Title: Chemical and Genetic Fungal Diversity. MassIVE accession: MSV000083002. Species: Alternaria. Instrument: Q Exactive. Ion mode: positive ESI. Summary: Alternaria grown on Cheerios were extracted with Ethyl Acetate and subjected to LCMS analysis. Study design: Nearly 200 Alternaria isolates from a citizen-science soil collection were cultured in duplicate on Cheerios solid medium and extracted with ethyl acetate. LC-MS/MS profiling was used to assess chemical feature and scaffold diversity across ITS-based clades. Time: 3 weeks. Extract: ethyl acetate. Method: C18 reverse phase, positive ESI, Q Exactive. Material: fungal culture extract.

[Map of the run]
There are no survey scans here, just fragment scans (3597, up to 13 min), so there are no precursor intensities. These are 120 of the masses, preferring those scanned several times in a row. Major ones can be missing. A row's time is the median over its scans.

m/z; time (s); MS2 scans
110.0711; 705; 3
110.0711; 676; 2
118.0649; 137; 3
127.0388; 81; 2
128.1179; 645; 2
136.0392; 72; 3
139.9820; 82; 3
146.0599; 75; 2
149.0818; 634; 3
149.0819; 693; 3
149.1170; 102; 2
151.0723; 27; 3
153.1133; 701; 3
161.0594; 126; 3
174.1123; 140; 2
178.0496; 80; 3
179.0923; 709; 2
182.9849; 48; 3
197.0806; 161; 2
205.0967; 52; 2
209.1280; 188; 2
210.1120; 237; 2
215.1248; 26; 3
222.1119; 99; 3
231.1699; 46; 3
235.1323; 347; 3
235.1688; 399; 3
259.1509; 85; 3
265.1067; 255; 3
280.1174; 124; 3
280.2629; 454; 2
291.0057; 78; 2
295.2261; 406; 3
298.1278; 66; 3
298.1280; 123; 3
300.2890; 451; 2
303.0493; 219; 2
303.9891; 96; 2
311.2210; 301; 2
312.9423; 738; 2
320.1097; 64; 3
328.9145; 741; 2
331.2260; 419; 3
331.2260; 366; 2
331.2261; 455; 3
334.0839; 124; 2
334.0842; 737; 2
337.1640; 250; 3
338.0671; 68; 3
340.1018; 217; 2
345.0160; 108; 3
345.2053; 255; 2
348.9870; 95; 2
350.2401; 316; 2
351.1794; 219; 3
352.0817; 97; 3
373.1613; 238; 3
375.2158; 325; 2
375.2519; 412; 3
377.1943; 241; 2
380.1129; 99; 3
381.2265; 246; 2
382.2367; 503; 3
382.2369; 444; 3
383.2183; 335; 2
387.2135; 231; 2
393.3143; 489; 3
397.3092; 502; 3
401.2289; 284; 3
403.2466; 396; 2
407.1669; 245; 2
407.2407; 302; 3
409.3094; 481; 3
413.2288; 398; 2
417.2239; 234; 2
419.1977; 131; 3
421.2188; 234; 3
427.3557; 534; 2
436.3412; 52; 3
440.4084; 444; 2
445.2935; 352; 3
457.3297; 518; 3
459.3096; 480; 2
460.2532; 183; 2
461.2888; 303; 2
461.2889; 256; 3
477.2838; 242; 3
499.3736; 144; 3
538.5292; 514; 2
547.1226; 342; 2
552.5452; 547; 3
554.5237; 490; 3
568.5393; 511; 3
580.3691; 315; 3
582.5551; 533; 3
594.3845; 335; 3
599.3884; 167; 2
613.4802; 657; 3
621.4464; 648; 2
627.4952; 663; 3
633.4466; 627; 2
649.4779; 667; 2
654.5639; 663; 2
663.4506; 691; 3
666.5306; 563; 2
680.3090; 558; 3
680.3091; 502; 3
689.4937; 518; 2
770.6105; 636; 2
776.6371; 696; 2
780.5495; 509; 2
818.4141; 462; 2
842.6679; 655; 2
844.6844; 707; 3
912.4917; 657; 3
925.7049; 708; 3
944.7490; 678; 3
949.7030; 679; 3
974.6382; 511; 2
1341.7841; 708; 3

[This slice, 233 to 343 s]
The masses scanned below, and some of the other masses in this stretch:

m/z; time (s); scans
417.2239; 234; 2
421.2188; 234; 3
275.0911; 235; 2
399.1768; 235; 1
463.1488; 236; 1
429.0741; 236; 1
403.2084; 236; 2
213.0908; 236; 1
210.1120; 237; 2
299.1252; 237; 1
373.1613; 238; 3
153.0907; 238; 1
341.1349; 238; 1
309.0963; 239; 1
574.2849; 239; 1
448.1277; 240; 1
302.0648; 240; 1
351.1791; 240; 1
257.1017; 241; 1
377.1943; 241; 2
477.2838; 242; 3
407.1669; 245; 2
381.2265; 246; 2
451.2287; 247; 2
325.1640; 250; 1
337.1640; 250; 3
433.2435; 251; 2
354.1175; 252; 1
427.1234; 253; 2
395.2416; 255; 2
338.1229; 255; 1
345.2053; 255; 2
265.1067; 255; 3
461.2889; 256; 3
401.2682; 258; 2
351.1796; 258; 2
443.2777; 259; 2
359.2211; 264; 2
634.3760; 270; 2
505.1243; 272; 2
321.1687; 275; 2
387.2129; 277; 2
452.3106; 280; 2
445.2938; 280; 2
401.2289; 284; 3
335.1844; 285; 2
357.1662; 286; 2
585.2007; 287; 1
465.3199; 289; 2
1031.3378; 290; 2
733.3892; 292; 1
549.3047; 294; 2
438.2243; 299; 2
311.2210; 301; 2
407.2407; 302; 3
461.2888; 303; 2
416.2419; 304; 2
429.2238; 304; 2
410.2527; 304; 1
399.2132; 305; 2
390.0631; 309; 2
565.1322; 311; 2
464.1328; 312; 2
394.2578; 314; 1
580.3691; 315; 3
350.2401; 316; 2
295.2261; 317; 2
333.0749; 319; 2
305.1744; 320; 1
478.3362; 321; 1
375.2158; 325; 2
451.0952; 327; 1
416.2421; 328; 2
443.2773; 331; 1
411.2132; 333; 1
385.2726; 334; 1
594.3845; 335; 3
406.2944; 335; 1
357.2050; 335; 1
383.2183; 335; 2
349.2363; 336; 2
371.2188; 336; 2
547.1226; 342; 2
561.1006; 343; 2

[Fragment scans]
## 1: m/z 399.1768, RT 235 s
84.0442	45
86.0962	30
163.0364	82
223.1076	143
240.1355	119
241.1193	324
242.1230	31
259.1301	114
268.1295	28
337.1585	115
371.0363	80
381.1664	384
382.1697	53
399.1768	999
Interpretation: Precursor loses H2O to 381.1664. Fragments with one fitting formula: 86.0962 C5H12N+, 84.0442 C4H6NO+. Formula: undetermined. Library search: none.

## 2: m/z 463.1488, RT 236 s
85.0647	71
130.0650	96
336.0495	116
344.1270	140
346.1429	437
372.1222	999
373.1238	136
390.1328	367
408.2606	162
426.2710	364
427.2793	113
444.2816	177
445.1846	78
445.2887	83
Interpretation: Likely formula C25H22N2O7 ([M+H]+, ion C25H23N2O7+). This scan alone may not settle the call. Estimated probability 0.70.
Peak assignments: 390.1328 = C23H20NO5+ loss of C2H3NO2; 372.1222 = C23H18NO4+ loss of C2H5NO3; 346.1429 = C22H20NO3+; 344.1270 = C22H18NO3+; 336.0495 = C18H10NO6+; 130.0650 = C9H8N+; 85.0647 = C5H9O+

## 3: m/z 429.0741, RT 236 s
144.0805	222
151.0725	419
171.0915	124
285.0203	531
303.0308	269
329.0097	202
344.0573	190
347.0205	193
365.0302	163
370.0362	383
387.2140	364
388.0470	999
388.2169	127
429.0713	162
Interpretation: Best ion formula, uncertain: C20H17N2O7S+. This scan alone may not settle the call. Estimated probability 0.75.
Peak assignments: 429.0713 = precursor; 388.0470 = C18H14NO7S+ loss of C2H3N; 370.0362 = C18H12NO6S+ loss of C2H5NO; 347.0205 = C16H11O7S+ loss of C4H6N2; 344.0573 = C17H14NO5S+ loss of C3H3NO2; 329.0097 = C16H9O6S+; 303.0308 = C15H11O5S+; 285.0203 = C15H9O4S+; 171.0915 = C11H11N2+; 144.0805 = C10H10N+

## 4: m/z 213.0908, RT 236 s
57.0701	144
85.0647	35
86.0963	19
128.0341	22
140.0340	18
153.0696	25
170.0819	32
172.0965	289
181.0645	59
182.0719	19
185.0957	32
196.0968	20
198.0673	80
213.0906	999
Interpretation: Composition C14H13O2+; not identified further.

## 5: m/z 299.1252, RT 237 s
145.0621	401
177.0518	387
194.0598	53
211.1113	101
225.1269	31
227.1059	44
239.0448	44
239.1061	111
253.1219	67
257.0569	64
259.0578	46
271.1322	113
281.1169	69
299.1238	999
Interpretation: Likely formula C16H20O4 ([M+Na]+, ion C16H20NaO4+). Estimated probability 0.80.
Peak assignments: 299.1238 = precursor; 239.1061 = C16H15O2+; 227.1059 = C15H15O2+; 225.1269 = C16H17O+; 211.1113 = C15H15O+; 177.0518 = C8H10NaO3+; 145.0621 = C8H10NaO+

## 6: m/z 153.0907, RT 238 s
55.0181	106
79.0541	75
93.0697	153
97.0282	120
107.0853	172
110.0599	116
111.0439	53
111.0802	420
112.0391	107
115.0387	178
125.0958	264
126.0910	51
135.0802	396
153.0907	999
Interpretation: Precursor loses H2O to 135.0802, CO to 125.0958, C2H2O to 111.0802, CH2O2 to 107.0853. Fragments with one fitting formula: 135.0802 C9H11O+, 125.0958 C8H13O+, 111.0802 C7H11O+, 111.0439 C6H7O2+, 110.0599 C6H8NO+, 107.0853 C8H11+, 97.0282 C5H5O2+, 93.0697 C7H9+, 79.0541 C6H7+, 55.0181 C3H3O+. Formula: undetermined. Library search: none.

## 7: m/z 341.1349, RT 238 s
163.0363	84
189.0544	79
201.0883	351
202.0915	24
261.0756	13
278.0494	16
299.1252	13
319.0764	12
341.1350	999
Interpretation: Likely formula C18H22O5 ([M+Na]+, ion C18H22NaO5+). Another ion of the same compound would help confirm this. Estimated probability 0.82.
Peak assignments: 341.1350 = precursor; 201.0883 = C11H14NaO2+; 189.0544 = C11H9O3+; 163.0363 = C7H8NaO3+

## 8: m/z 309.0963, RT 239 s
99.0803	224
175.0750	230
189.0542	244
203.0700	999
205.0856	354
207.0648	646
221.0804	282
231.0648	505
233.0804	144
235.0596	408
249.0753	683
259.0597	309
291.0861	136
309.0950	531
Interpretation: Composition C15H17O7+; not identified further. Estimated probability 1.00.
Peak assignments: 309.0950 = precursor; 291.0861 = C15H15O6+ loss of H2O; 259.0597 = C14H11O5+; 249.0753 = C13H13O5+ loss of C2H4O2; 235.0596 = C12H11O5+ loss of C3H6O2; 233.0804 = C13H13O4+ loss of C2H4O3; 231.0648 = C13H11O4+ loss of C2H6O3; 221.0804 = C12H13O4+ loss of C3H4O3; 207.0648 = C11H11O4+; 205.0856 = C12H13O3+; 203.0700 = C12H11O3+; 189.0542 = C11H9O3+; 175.0750 = C11H11O2+; 99.0803 = C6H11O+

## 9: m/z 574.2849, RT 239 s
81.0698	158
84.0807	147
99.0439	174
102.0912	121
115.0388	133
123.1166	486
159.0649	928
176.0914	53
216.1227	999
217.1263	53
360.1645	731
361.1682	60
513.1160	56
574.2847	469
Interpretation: Best ion formula, uncertain: C27H44NO12+. Estimated probability 0.78.
Peak assignments: 574.2847 = precursor; 360.1645 = C16H26NO8+; 216.1227 = C10H18NO4+; 176.0914 = C7H14NO4+; 159.0649 = C7H11O4+; 123.1166 = C9H15+; 115.0388 = C5H7O3+; 102.0912 = C5H12NO+; 99.0439 = C5H7O2+; 84.0807 = C5H10N+; 81.0698 = C6H9+

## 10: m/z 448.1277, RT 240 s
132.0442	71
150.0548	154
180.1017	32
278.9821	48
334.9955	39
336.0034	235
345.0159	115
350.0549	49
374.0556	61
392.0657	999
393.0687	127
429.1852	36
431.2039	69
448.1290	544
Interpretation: Precursor loses C4H8 to 392.0657. Tentative formulas, best first: C18H28NO8P2+, score 0.52. Assuming C18H28NO8P2+: peaks explained: 392.0657 C14H20NO8P2+, 374.0556 C14H18NO7P2+, 350.0549 C12H18NO7P2+, 336.0034 C10H12NO8P2+, 278.9821 C8H9O7P2+, 150.0548 C8H8NO2+, 132.0442 C8H6NO+. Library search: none.

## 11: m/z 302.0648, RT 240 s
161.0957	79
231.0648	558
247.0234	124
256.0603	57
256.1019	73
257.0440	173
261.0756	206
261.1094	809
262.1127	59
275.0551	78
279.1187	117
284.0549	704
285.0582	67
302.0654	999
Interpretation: Likely formula C15H11NO6 ([M+H]+, ion C15H12NO6+). Estimated probability 0.90.
Peak assignments: 302.0654 = precursor; 284.0549 = C15H10NO5+ loss of H2O; 275.0551 = C14H11O6+ loss of HCN; 257.0440 = C14H9O5+ loss of CH3NO; 256.0603 = C14H10NO4+ loss of CH2O2; 247.0234 = C12H7O6+ loss of C3H5N; 231.0648 = C13H11O4+ loss of C2HNO2

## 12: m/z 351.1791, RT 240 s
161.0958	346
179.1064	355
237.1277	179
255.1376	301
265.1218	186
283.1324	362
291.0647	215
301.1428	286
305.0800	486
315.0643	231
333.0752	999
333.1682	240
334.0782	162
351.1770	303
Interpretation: Likely formula C19H26O6 ([M+H]+, ion C19H27O6+). This scan alone may not settle the call. Estimated probability 0.78.
Peak assignments: 351.1770 = precursor; 333.1682 = C19H25O5+ loss of H2O; 301.1428 = C18H21O4+; 283.1324 = C18H19O3+; 265.1218 = C18H17O2+; 255.1376 = C17H19O2+; 237.1277 = C17H17O+; 179.1064 = C11H15O2+; 161.0958 = C11H13O+

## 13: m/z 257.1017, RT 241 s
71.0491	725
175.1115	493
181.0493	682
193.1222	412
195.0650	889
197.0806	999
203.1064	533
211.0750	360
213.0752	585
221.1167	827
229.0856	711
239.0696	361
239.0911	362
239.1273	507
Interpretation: Likely formula C12H16O6 ([M+H]+, ion C12H17O6+).

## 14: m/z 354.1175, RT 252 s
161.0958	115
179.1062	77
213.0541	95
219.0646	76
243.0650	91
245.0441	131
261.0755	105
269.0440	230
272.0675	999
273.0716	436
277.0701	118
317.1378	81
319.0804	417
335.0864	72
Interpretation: Likely formula C16H16O8 ([M+NH4]+, ion C16H20NO8+). Estimated probability 0.97.
Peak assignments: 319.0804 = C16H15O7+ loss of H2O + NH3; 277.0701 = C14H13O6+ loss of C2H7NO2; 272.0675 = C15H12O5+•; 269.0440 = C15H9O5+; 261.0755 = C14H13O5+ loss of C2H7NO3; 245.0441 = C13H9O5+; 243.0650 = C14H11O4+; 219.0646 = C12H11O4+; 213.0541 = C13H9O3+; 179.1062 = C11H15O2+; 161.0958 = C11H13O+

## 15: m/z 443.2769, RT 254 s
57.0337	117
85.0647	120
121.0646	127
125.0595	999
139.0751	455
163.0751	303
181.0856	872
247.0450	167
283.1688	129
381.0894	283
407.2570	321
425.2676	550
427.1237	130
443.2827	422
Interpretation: Best ion formula, uncertain: C27H39O5+. This scan alone may not settle the call. Estimated probability 0.85.
Peak assignments: 443.2827 = precursor; 425.2676 = C27H37O4+ loss of H2O; 407.2570 = C27H35O3+ loss of 2 H2O; 283.1688 = C19H23O2+; 181.0856 = C10H13O3+; 163.0751 = C10H11O2+; 139.0751 = C8H11O2+; 125.0595 = C7H9O2+; 121.0646 = C8H9O+; 85.0647 = C5H9O+; 57.0337 = C3H5O+

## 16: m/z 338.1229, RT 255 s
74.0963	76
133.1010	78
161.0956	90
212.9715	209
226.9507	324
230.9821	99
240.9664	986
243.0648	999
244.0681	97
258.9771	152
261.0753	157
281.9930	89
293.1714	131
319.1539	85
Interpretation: Likely formula C16H16O7 ([M+NH4]+, ion C16H20NO7+).

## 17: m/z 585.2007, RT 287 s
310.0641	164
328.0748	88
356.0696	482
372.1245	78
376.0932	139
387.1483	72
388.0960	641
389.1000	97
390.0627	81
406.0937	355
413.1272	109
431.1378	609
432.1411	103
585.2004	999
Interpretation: Level 4: C26H26F2N8O6 | [M+H]+.

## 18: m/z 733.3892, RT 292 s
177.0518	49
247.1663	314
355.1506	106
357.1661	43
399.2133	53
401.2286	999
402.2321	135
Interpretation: Tentative formulas, best first: C41H58NaO10+, score 0.19. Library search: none.

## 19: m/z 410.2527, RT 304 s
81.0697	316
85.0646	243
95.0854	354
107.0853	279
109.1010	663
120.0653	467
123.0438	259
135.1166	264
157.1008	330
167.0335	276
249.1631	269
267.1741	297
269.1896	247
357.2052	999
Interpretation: Composition C22H36NO6+; not identified further. Estimated probability 0.97.
Peak assignments: 357.2052 = C22H29O4+ loss of 2 H2O + NH3; 269.1896 = C19H25O+; 267.1741 = C19H23O+; 249.1631 = C19H21+; 167.0335 = C8H7O4+; 157.1008 = C12H13+; 135.1166 = C10H15+; 123.0438 = C7H7O2+; 109.1010 = C8H13+; 107.0853 = C8H11+; 95.0854 = C7H11+; 85.0646 = C5H9O+; 81.0697 = C6H9+

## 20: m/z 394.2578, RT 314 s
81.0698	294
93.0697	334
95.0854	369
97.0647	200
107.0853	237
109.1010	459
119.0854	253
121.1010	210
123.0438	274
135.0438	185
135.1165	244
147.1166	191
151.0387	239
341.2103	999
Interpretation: Likely formula C22H32O5 ([M+NH4]+, ion C22H36NO5+). Estimated probability 0.98.
Peak assignments: 341.2103 = C22H29O3+ loss of 2 H2O + NH3; 151.0387 = C8H7O3+; 147.1166 = C11H15+; 135.1165 = C10H15+; 135.0438 = C8H7O2+; 123.0438 = C7H7O2+; 119.0854 = C9H11+; 109.1010 = C8H13+; 107.0853 = C8H11+; 97.0647 = C6H9O+; 95.0854 = C7H11+; 93.0697 = C7H9+; 81.0698 = C6H9+

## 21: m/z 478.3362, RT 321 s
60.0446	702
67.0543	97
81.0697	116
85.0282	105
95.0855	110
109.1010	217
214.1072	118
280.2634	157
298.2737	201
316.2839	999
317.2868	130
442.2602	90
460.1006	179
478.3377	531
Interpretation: Composition C24H48NO8+; not identified further. Estimated probability 0.98.
Peak assignments: 478.3377 = precursor; 316.2839 = C18H38NO3+; 298.2737 = C18H36NO2+; 280.2634 = C18H34NO+; 214.1072 = C10H16NO4+; 109.1010 = C8H13+; 95.0855 = C7H11+; 85.0282 = C4H5O2+; 81.0697 = C6H9+; 67.0543 = C5H7+; 60.0446 = C2H6NO+

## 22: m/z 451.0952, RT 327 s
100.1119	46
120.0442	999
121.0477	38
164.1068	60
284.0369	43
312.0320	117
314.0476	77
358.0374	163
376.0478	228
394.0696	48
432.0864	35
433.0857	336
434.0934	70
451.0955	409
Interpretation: Likely formula C23H18N2O6S ([M+H]+, ion C23H19N2O6S+). Estimated probability 0.94.
Peak assignments: 451.0955 = precursor; 433.0857 = C23H17N2O5S+ loss of H2O; 358.0374 = C17H12NO6S+ loss of C6H7N; 314.0476 = C16H12NO4S+; 312.0320 = C16H10NO4S+; 284.0369 = C15H10NO3S+; 120.0442 = C7H6NO+

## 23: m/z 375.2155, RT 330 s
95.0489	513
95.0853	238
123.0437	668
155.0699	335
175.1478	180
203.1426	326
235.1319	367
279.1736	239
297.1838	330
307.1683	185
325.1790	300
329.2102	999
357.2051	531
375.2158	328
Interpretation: Composition C22H31O5+; not identified further. Estimated probability 1.00.
Peak assignments: 375.2158 = precursor; 357.2051 = C22H29O4+ loss of H2O; 329.2102 = C21H29O3+ loss of CH2O2; 325.1790 = C21H25O3+; 307.1683 = C21H23O2+; 297.1838 = C20H25O2+ loss of C2H6O3; 279.1736 = C20H23O+; 235.1319 = C14H19O3+; 203.1426 = C14H19O+; 175.1478 = C13H19+; 155.0699 = C8H11O3+; 123.0437 = C7H7O2+; 95.0853 = C7H11+; 95.0489 = C6H7O+

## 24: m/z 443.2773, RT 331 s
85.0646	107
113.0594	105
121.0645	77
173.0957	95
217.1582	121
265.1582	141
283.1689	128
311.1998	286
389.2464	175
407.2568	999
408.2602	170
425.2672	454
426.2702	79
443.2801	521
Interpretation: Composition C27H39O5+; not identified further. Estimated probability 1.00.
Peak assignments: 443.2801 = precursor; 425.2672 = C27H37O4+ loss of H2O; 407.2568 = C27H35O3+ loss of 2 H2O; 389.2464 = C27H33O2+ loss of 3 H2O; 311.1998 = C21H27O2+; 283.1689 = C19H23O2+; 265.1582 = C19H21O+; 217.1582 = C15H21O+; 173.0957 = C12H13O+; 121.0645 = C8H9O+; 113.0594 = C6H9O2+; 85.0646 = C5H9O+

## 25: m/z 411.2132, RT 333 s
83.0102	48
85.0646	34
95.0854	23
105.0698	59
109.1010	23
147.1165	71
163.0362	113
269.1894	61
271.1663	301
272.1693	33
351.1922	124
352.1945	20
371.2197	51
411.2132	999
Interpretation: Likely formula C23H32O5 ([M+Na]+, ion C23H32NaO5+). Estimated probability 0.93.
Peak assignments: 411.2132 = precursor; 351.1922 = C21H28NaO3+ loss of C2H4O2; 271.1663 = C16H24NaO2+; 269.1894 = C19H25O+; 163.0362 = C7H8NaO3+; 147.1165 = C11H15+; 109.1010 = C8H13+; 105.0698 = C8H9+; 95.0854 = C7H11+; 85.0646 = C5H9O+; 83.0102 = C2H4NaO2+

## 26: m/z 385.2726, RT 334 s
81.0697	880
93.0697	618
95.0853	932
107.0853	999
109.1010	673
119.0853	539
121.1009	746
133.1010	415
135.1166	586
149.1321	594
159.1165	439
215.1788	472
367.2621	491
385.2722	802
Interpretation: Composition C25H37O3+; not identified further. Estimated probability 1.00.
Peak assignments: 385.2722 = precursor; 367.2621 = C25H35O2+ loss of H2O; 215.1788 = C16H23+; 159.1165 = C12H15+; 149.1321 = C11H17+; 135.1166 = C10H15+; 133.1010 = C10H13+; 119.0853 = C9H11+; 109.1010 = C8H13+; 107.0853 = C8H11+; 95.0853 = C7H11+; 93.0697 = C7H9+; 81.0697 = C6H9+

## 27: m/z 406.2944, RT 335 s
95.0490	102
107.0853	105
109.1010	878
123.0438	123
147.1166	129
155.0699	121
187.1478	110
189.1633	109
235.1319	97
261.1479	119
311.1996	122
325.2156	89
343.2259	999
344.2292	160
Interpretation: Likely formula C24H36O4 ([M+NH4]+, ion C24H40NO4+). Estimated probability 0.99. Class: Prenol lipids.
Peak assignments: 343.2259 = C22H31O3+; 325.2156 = C22H29O2+; 311.1996 = C21H27O2+; 261.1479 = C16H21O3+; 235.1319 = C14H19O3+; 189.1633 = C14H21+; 187.1478 = C14H19+; 155.0699 = C8H11O3+; 147.1166 = C11H15+; 123.0438 = C7H7O2+; 109.1010 = C8H13+; 107.0853 = C8H11+; 95.0490 = C6H7O+

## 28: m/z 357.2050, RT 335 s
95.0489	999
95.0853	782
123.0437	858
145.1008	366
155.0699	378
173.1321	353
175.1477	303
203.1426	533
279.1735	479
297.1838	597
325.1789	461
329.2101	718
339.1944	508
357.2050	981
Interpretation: Composition C22H29O4+; not identified further. Estimated probability 1.00.
Peak assignments: 357.2050 = precursor; 339.1944 = C22H27O3+ loss of H2O; 329.2101 = C21H29O3+ loss of CO; 325.1789 = C21H25O3+ loss of CH4O; 297.1838 = C20H25O2+ loss of C2H4O2; 279.1735 = C20H23O+ loss of C2H6O3; 203.1426 = C14H19O+; 175.1477 = C13H19+; 173.1321 = C13H17+; 155.0699 = C8H11O3+; 145.1008 = C11H13+; 123.0437 = C7H7O2+; 95.0853 = C7H11+; 95.0489 = C6H7O+

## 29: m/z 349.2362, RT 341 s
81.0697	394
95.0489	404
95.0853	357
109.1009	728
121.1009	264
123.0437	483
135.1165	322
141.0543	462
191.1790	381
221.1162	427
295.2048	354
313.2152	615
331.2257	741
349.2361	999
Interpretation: Composition C21H33O4+; not identified further. Estimated probability 1.00.
Peak assignments: 349.2361 = precursor; 331.2257 = C21H31O3+ loss of H2O; 313.2152 = C21H29O2+ loss of 2 H2O; 295.2048 = C21H27O+ loss of 3 H2O; 221.1162 = C13H17O3+; 191.1790 = C14H23+; 141.0543 = C7H9O3+; 135.1165 = C10H15+; 123.0437 = C7H7O2+; 109.1009 = C8H13+; 95.0853 = C7H11+; 95.0489 = C6H7O+; 81.0697 = C6H9+

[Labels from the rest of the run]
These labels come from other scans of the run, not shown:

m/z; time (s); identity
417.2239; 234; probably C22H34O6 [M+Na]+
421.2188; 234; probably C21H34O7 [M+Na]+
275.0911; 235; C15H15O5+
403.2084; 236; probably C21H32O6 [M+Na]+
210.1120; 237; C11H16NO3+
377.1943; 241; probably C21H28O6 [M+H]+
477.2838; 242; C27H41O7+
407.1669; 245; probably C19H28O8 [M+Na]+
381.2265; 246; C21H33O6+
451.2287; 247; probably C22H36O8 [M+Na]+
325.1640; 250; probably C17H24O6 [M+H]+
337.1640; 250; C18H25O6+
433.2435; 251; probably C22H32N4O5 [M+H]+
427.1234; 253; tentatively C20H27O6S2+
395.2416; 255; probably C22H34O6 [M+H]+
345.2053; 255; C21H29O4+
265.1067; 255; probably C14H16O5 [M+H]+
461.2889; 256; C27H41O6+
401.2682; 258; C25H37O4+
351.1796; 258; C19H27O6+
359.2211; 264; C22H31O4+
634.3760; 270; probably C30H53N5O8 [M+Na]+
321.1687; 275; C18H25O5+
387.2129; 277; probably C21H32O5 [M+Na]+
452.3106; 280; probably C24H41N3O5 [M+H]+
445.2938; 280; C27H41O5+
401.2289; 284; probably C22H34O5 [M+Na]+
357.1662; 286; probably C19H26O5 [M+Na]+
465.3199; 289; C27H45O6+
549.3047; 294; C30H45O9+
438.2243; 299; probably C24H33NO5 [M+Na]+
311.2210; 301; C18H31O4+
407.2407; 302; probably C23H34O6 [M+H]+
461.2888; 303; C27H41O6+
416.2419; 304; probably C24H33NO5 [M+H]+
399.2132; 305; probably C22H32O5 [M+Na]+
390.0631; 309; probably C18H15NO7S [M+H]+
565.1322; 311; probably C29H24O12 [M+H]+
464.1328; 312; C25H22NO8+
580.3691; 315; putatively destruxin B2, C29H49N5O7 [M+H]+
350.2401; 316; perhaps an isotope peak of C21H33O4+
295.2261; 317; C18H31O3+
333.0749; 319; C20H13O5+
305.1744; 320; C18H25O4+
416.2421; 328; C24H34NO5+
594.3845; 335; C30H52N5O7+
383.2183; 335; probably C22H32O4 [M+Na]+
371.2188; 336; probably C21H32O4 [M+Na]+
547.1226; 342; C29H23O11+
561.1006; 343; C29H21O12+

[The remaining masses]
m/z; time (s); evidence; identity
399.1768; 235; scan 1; not assigned
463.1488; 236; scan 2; probably C25H22N2O7 [M+H]+
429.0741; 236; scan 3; tentatively C20H17N2O7S+
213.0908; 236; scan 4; probably C14H13O2+
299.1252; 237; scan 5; probably C16H20O4 [M+Na]+
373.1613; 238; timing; probably [M+Na]+ of the molecule that gives 351.1791 (C19H26O6)
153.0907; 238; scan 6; not assigned
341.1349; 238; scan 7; probably C18H22O5 [M+Na]+
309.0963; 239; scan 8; C15H17O7+
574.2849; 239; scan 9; tentatively C27H44NO12+
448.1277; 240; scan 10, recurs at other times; not assigned (perhaps background, or a peak's tail)
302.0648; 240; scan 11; probably C15H11NO6 [M+H]+
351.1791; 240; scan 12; probably C19H26O6 [M+H]+
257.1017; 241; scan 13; probably C12H16O6 [M+H]+
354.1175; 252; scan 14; probably C16H16O8 [M+NH4]+
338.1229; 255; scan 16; probably C16H16O7 [M+NH4]+
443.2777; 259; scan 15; tentatively C27H39O5+
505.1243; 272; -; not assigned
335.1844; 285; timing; probably [M+H]+ of the molecule that gives 357.1662 (C19H26O5)
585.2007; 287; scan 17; probably C26H26F2N8O6 [M+H]+
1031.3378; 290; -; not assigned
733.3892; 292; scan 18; not assigned
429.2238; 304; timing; probably [M+Na]+ of the molecule that gives 407.2407 (C23H34O6)
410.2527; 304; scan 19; C22H36NO6+
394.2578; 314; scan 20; probably C22H32O5 [M+NH4]+
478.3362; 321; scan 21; C24H48NO8+
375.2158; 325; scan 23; C22H31O5+
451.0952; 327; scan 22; probably C23H18N2O6S [M+H]+
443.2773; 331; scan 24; C27H39O5+
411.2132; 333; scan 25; probably C23H32O5 [M+Na]+
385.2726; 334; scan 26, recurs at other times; C25H37O3+ (perhaps background, or a peak's tail)
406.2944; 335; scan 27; probably C24H36O4 [M+NH4]+
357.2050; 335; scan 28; C22H29O4+
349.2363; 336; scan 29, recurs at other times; C21H33O4+ (perhaps background, or a peak's tail)

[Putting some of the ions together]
- At 240 s, 2 masses probably come from one molecule, C19H26O6: 351.1791 [M+H]+ and 373.1613 [M+Na]+.
- At 286 s, 2 masses probably come from one molecule, C19H26O5: 357.1662 [M+Na]+ and 335.1844 [M+H]+.
- At 302 s, 2 masses probably come from one molecule, C23H34O6: 407.2407 [M+H]+ and 429.2238 [M+Na]+.